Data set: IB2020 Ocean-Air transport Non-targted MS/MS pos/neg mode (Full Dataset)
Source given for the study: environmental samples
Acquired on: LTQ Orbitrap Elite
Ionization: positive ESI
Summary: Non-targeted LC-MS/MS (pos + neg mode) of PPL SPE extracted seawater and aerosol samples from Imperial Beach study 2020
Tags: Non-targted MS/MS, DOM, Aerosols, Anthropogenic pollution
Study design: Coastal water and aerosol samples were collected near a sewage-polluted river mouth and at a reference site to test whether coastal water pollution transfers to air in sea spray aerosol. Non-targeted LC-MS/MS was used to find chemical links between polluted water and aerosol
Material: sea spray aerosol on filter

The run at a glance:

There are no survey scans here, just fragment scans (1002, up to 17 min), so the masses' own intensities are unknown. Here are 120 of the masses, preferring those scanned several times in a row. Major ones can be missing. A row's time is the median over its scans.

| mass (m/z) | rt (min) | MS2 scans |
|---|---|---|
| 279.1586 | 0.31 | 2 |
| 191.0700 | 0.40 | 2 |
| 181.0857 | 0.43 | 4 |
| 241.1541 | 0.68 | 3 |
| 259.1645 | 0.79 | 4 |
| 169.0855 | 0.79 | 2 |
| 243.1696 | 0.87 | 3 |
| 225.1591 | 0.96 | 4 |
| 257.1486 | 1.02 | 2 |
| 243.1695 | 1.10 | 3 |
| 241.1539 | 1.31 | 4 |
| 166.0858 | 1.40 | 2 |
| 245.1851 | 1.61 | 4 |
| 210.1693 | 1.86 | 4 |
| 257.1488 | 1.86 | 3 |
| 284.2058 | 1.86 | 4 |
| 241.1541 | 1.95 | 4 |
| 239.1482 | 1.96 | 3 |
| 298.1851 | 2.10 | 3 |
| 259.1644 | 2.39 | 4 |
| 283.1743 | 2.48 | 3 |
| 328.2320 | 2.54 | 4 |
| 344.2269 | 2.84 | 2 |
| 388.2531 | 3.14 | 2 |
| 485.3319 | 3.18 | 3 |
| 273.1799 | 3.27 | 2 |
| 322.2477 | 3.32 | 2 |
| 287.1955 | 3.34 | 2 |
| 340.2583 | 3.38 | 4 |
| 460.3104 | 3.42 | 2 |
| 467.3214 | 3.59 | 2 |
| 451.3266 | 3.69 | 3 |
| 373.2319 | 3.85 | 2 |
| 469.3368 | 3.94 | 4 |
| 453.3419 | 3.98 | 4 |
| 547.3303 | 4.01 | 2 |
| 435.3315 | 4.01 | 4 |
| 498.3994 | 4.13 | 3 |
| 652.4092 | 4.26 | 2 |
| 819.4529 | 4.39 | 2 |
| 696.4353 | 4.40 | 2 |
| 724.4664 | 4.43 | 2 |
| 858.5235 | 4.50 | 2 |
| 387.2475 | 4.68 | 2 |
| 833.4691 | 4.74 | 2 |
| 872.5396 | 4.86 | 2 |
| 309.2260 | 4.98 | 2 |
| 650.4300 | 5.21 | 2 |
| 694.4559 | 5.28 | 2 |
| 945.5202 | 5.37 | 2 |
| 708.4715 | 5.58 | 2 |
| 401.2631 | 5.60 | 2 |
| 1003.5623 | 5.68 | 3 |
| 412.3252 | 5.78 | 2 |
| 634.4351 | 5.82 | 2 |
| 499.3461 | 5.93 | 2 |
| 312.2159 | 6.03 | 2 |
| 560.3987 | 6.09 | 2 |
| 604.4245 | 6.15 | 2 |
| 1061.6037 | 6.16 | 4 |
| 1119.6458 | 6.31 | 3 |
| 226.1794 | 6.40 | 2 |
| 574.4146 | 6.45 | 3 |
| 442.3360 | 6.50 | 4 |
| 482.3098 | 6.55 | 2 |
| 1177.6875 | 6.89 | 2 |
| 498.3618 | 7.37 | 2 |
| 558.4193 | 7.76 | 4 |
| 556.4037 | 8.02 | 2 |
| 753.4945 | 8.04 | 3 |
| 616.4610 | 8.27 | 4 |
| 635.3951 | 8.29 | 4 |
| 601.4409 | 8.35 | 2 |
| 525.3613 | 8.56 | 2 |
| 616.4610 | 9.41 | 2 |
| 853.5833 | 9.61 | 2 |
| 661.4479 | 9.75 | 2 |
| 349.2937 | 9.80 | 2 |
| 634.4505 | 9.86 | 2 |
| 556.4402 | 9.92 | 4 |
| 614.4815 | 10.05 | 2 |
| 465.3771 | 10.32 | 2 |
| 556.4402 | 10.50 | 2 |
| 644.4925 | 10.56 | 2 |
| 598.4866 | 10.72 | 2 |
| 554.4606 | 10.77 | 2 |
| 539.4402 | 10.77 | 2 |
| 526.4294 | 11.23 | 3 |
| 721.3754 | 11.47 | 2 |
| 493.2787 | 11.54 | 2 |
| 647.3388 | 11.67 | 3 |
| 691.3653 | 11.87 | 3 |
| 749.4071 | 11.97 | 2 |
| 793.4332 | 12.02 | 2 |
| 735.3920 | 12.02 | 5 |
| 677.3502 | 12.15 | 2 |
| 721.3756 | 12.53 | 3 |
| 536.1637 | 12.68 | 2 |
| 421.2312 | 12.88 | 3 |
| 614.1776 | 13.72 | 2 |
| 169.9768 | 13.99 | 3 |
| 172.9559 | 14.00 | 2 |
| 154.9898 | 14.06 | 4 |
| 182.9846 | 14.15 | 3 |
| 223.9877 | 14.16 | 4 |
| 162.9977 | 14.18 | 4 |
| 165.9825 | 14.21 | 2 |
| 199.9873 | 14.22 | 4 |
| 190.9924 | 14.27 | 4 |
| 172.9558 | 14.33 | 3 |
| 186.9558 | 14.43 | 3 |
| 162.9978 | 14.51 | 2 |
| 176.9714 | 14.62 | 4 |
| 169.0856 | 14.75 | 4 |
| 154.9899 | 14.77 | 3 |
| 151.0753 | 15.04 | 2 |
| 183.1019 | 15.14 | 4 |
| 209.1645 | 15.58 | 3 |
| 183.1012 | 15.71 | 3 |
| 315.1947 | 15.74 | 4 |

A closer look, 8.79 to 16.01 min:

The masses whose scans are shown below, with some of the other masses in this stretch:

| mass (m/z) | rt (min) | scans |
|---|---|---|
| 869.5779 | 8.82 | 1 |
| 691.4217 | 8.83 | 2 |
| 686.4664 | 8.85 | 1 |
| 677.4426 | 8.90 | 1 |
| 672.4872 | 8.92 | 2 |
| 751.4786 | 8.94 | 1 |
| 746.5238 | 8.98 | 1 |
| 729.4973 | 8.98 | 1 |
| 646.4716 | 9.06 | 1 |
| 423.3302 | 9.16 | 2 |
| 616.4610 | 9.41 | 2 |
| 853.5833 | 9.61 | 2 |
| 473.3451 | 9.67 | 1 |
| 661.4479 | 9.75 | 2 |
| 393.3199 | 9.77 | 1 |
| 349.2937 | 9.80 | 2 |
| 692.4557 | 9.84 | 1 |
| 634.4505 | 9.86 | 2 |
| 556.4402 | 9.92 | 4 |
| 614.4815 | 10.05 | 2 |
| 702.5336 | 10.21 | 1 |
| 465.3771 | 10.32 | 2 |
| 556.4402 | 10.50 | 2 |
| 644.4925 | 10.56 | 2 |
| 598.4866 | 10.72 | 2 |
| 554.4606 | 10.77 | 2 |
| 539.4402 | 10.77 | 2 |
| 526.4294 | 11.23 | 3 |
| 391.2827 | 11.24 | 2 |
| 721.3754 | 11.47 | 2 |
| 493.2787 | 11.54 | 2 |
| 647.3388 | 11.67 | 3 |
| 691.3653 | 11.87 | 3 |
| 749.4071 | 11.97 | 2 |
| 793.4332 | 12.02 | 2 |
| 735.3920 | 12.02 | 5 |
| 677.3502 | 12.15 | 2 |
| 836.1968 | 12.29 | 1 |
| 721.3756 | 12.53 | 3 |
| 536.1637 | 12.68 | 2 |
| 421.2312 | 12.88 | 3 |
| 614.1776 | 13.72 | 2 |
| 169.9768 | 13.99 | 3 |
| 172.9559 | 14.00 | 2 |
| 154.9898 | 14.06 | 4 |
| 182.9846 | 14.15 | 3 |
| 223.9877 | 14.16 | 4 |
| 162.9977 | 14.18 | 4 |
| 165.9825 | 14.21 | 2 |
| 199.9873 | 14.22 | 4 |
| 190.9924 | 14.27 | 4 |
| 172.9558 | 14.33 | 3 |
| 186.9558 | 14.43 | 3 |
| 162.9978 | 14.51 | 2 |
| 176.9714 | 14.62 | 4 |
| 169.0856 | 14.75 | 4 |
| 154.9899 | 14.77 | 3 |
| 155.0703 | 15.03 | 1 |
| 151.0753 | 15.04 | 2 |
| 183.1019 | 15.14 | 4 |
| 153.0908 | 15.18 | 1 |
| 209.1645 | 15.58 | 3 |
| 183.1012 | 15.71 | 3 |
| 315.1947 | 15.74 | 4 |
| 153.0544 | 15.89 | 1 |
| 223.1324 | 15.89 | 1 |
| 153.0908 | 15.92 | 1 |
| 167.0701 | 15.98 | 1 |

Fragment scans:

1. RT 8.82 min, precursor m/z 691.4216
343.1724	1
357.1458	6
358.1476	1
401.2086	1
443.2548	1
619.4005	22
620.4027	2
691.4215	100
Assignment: Likely formula C33H64O13 ([M+Na]+, ion C33H64NaO13+). This ion alone may not settle the call. Estimated probability 0.78.

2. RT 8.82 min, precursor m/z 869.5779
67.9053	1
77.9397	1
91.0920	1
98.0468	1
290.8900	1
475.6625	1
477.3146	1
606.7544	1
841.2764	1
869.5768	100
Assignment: Ion formula probably C42H86NaO16+. This ion alone may not settle the call.

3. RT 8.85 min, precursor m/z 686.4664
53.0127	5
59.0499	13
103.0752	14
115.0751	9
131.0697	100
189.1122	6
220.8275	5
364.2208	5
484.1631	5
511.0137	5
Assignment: Elutes with scan 1, and together they fit one molecule, C33H64O13, as [M+Na]+ there and [M+NH4]+ here. The ion is then C33H68NO13+.

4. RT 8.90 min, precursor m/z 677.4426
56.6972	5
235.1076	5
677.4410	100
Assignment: Composition C33H66NaO12+; not identified further. This ion alone may not settle the call.

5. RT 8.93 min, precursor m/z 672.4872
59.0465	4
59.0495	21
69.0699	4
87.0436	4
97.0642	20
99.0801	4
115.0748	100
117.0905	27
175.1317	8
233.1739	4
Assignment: Likely formula C33H66O12 ([M+NH4]+, ion C33H70NO12+). Estimated probability 0.92.

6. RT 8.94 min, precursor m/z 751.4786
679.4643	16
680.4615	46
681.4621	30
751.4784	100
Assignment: Ion formula probably C44H68N2O6P+. This scan alone may not settle the call.

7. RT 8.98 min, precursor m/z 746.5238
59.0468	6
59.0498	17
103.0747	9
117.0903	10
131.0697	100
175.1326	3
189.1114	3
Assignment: Likely formula C36H72O14 ([M+NH4]+, ion C36H76NO14+). Estimated probability 0.73.
Structure candidates for C36H72O14 [M+NH4]+, most likely first:
  CC(O)COC(C)COC(C)COC(C)COC(C)COC(C)COC(C)COC(C)COC(C)COC(C)COC(C)COC(C)C(=O)O (in silico), p=0.10
  CC(O)COC(C)COC(C)COC(C)COC(C)COC(C)COC(C)COC(C)COC(C)COC(C)COC(C)COCCC(=O)O, p=0.05
  none of these, p=0.85

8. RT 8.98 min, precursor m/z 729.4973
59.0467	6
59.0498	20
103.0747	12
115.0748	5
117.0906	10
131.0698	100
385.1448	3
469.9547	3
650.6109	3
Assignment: Comes out with scan 7, and the two masses fit one molecule, C36H72O14, as [M+NH4]+ there and [M+H]+ here. The ion is then C36H73O14+.
Structure candidates for C36H72O14 [M+H]+, most likely first:
  CC(O)COC(C)COC(C)COC(C)COC(C)COC(C)COC(C)COC(C)COC(C)COC(C)COC(C)COCCC(=O)O, p=0.08
  CC(O)COC(C)COC(C)COC(C)COC(C)COC(C)COC(C)COC(C)COC(C)COC(C)COC(C)COC(C)C(=O)O (in silico), p=0.06
  none of these, p=0.86

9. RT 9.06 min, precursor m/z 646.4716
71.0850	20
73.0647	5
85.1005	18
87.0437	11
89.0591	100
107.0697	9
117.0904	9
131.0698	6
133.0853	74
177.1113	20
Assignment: Likely formula C31H64O12 ([M+NH4]+, ion C31H68NO12+). Estimated probability 0.98. Class: Organooxygen compounds.
Structure candidates for C31H64O12 [M+NH4]+, most likely first:
  CCCCCCCCCOCCOCCOCCOCCOCCOCCOCCOCCOCCOCCOCCO, p=0.45
  none of these, p=0.55

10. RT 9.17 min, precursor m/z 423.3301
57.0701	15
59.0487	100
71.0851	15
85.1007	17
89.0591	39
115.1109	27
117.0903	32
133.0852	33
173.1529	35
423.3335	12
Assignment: Likely formula C22H46O7 ([M+H]+, ion C22H47O7+). Estimated probability 0.94. Class: Organooxygen compounds.

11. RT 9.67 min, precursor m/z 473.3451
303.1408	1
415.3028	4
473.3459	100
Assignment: Ion formula probably C24H50NaO7+. This ion alone may not settle the call.

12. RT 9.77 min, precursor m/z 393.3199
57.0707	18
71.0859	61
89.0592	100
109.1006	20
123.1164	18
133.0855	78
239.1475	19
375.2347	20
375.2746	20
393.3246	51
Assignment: Likely formula C21H44O6 ([M+H]+, ion C21H45O6+). Estimated probability 0.96. Class: Organooxygen compounds.
Structure candidates for C21H44O6 [M+H]+, most likely first:
  2-[2-[2-[2-(2-undecoxyethoxy)ethoxy]ethoxy]ethoxy]ethanol, CCCCCCCCCCCOCCOCCOCCOCCOCCO, p=0.43
  CCCCCCCC(C)CCOCCOCCOCCOCCOCCO, p=0.03
  CCCCCCC(C)CCCOCCOCCOCCOCCOCCO, p=0.03
  none of these, p=0.51

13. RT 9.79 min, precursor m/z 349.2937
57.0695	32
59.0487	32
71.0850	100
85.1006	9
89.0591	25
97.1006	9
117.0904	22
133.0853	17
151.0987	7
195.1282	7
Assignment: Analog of 3,6,9,12-Tetraoxatetracosan-1-ol (CCCCCCCCCCCCOCCOCCOCCOCCO); mass difference -14.0157, -CH2. So [M+H]+ of C19H40O5. Treat the relationship as a lead only.

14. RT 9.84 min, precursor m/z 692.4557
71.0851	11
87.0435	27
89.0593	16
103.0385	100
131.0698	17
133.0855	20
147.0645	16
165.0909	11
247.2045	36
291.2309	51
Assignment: Tentatively CCCCCCCCCc1ccc(OCCOCCOCCOCCOCCOCCOCCOCCOCCOCC(=O)O)cc1 or a related isomer (C35H62O12, [M+NH4]+). Estimated probability 0.52.
Structure candidates for C35H62O12 [M+NH4]+, most likely first:
  CCCCCCCCCc1ccc(OCCOCCOCCOCCOCCOCCOCCOCCOCCOCC(=O)O)cc1, p=0.42
  CCC(C)CCC(CC)c1ccc(OCCOCCOCCOCCOCCOCCOCCOCCOCCOCC(=O)O)cc1, p=0.06
  none of these, p=0.52

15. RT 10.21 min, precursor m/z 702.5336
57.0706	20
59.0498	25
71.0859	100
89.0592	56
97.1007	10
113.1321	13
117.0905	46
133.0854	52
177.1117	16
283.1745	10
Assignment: Likely formula C35H72O12 ([M+NH4]+, ion C35H76NO12+). Estimated probability 0.93. Class: Organooxygen compounds.
Structure candidates for C35H72O12 [M+NH4]+, most likely first:
  CCCCCCCCOCC(C)OCC(C)OCC(C)OCC(C)OCC(C)OCCOCCOCCOCCOCCOCCO (in silico), p=0.13
  CCCCCCCCCCCCCOCCOCCOCCOCCOCCOCCOCCOCCOCCOCCOCCO, p=0.07
  none of these, p=0.80

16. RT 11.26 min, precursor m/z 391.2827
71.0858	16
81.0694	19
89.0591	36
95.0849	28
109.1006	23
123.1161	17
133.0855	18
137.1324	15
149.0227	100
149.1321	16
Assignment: Likely formula C24H38O4 ([M+H]+, ion C24H39O4+). Estimated probability 0.91.
Structure candidates for C24H38O4 [M+H]+, most likely first:
  CC(=O)OCC=C(CCC1(C)C(C)CCC2(C)C(C)=CCCC21)COC(C)=O, p=0.05
  CC(=O)OCC1(C)CCCC2(C)C1CCC13CCC(C)(CCC21)C3OC(C)=O, p=0.04
  CC(=O)OCC1CC23CCC1CC2C1(C)CCCC(C)(COC(C)=O)C1CC3, p=0.03
  none of these, p=0.88

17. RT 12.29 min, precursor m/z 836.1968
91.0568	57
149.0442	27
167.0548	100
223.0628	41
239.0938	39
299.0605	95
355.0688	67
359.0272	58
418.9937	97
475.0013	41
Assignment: Reads as siloxane background ion. Estimated probability 0.95.

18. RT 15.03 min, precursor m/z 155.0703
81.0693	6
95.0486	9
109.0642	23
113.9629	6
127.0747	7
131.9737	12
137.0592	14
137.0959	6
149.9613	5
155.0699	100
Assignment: Composition C8H11O3+; not identified further. Estimated probability 0.99.

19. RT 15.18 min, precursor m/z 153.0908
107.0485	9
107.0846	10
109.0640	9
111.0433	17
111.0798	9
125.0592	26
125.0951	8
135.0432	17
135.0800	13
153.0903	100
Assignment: Composition C9H13O2+; not identified further. Estimated probability 1.00.

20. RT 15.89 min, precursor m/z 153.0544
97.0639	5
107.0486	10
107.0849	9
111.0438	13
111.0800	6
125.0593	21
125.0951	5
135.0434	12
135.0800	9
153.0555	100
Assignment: Composition C8H9O3+; not identified further. Estimated probability 1.00.

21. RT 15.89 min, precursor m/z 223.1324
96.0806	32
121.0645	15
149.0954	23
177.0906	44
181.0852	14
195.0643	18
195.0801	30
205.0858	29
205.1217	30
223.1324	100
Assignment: Composition C13H19O3+; not identified further. Estimated probability 0.99.

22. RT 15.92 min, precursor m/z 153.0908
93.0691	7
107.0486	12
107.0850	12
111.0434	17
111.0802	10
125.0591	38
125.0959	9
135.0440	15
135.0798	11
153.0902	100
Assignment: Composition C9H13O2+; not identified further. Estimated probability 1.00.

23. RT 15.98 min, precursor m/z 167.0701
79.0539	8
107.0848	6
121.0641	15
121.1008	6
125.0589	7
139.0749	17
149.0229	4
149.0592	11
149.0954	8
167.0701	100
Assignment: Composition C9H11O3+; not identified further. Estimated probability 1.00.

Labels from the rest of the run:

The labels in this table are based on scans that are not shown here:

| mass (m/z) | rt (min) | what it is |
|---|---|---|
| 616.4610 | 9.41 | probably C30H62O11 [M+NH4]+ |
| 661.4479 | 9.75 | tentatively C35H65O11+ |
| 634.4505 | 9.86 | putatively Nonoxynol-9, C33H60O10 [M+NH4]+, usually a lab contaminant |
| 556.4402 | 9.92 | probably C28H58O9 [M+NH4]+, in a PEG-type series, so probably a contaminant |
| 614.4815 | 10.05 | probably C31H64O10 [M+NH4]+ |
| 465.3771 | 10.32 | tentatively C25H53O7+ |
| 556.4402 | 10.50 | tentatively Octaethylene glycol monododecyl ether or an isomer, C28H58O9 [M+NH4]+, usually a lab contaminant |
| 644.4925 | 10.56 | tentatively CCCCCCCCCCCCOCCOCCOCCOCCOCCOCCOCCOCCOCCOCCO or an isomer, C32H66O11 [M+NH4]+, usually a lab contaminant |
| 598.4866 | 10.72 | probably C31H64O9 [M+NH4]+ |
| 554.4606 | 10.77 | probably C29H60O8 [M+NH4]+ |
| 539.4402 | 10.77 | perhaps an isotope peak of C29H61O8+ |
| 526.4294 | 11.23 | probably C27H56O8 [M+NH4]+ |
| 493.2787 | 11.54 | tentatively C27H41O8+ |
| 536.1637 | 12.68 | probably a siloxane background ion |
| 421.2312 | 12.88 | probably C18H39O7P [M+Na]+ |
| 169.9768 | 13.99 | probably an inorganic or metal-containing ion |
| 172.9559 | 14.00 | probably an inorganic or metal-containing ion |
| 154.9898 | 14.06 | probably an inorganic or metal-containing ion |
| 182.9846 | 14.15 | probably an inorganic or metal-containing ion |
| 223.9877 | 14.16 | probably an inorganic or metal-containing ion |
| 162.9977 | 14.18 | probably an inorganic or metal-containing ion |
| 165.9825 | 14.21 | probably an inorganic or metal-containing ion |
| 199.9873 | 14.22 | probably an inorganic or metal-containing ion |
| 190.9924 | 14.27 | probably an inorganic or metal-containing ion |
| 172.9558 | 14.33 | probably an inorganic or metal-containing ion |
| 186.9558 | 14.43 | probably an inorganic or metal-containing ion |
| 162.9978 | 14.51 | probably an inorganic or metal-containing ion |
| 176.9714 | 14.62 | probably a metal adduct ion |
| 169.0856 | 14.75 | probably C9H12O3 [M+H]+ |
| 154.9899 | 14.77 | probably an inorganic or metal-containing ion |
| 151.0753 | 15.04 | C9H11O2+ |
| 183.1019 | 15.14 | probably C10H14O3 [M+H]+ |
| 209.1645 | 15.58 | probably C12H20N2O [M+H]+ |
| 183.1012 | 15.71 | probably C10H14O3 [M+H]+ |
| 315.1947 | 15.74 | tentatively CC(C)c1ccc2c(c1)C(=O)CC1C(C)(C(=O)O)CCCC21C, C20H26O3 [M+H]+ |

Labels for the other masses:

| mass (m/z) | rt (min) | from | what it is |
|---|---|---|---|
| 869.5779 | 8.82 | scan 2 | tentatively C42H86NaO16+ |
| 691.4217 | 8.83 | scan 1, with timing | probably [M+Na]+ of the molecule that gives 686.4664 (C33H64O13) |
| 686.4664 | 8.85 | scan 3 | probably C33H64O13 [M+NH4]+ |
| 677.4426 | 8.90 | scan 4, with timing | probably [M+Na]+ of the molecule that gives 672.4872 (C33H66O12) |
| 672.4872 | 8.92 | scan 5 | probably C33H66O12 [M+NH4]+ |
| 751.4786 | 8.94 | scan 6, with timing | tentatively C44H68N2O6P+, though it may just be [M+Na]+ of the molecule that gives 729.4973 (C36H72O14) |
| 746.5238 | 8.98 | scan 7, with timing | probably [M+NH4]+ of the molecule that gives 729.4973 (C36H72O14) |
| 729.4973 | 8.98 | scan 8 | probably C36H72O14 [M+H]+ |
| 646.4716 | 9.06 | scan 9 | probably C31H64O12 [M+NH4]+ |
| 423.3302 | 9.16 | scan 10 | probably C22H46O7 [M+H]+ |
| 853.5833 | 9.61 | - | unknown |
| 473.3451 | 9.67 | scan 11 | tentatively C24H50NaO7+ |
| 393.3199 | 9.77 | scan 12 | probably C21H44O6 [M+H]+ |
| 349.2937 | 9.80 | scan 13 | probably C19H40O5 [M+H]+ |
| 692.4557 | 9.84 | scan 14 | tentatively CCCCCCCCCc1ccc(OCCOCCOCCOCCOCCOCCOCCOCCOCCOCC(=O)O)cc1 or an isomer, C35H62O12 [M+NH4]+, usually a lab contaminant |
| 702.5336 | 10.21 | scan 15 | probably C35H72O12 [M+NH4]+ |
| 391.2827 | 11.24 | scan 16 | probably C24H38O4 [M+H]+ |
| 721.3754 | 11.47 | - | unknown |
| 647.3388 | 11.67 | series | likely a PEG-type polymer or detergent, one of a series 44.026 Da apart in neutral mass |
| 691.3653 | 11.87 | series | likely a PEG-type polymer or detergent, one of a series 44.026 Da apart in neutral mass |
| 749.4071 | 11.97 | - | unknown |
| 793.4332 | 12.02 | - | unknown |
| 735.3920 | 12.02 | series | likely a PEG-type polymer or detergent, one of a series 44.026 Da apart in neutral mass |
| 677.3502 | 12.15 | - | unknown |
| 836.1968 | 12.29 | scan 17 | probably a siloxane background ion |
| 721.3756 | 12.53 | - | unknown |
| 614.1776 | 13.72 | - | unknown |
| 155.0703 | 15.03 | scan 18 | C8H11O3+ |
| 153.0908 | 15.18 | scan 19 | C9H13O2+ |
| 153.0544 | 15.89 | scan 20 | C8H9O3+ |
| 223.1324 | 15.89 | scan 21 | C13H19O3+ |
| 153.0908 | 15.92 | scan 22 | C9H13O2+ |
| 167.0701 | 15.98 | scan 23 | C9H11O3+ |

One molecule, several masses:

- At 8.85 min, 2 masses probably come from one molecule, C33H64O13: 686.4664 [M+NH4]+ and 691.4217 [M+Na]+.
- At 8.92 min, 2 masses probably come from one molecule, C33H66O12: 672.4872 [M+NH4]+ and 677.4426 [M+Na]+.
- At 8.98 min, 2 masses probably come from one molecule, C36H72O14: 729.4973 [M+H]+ and 746.5238 [M+NH4]+.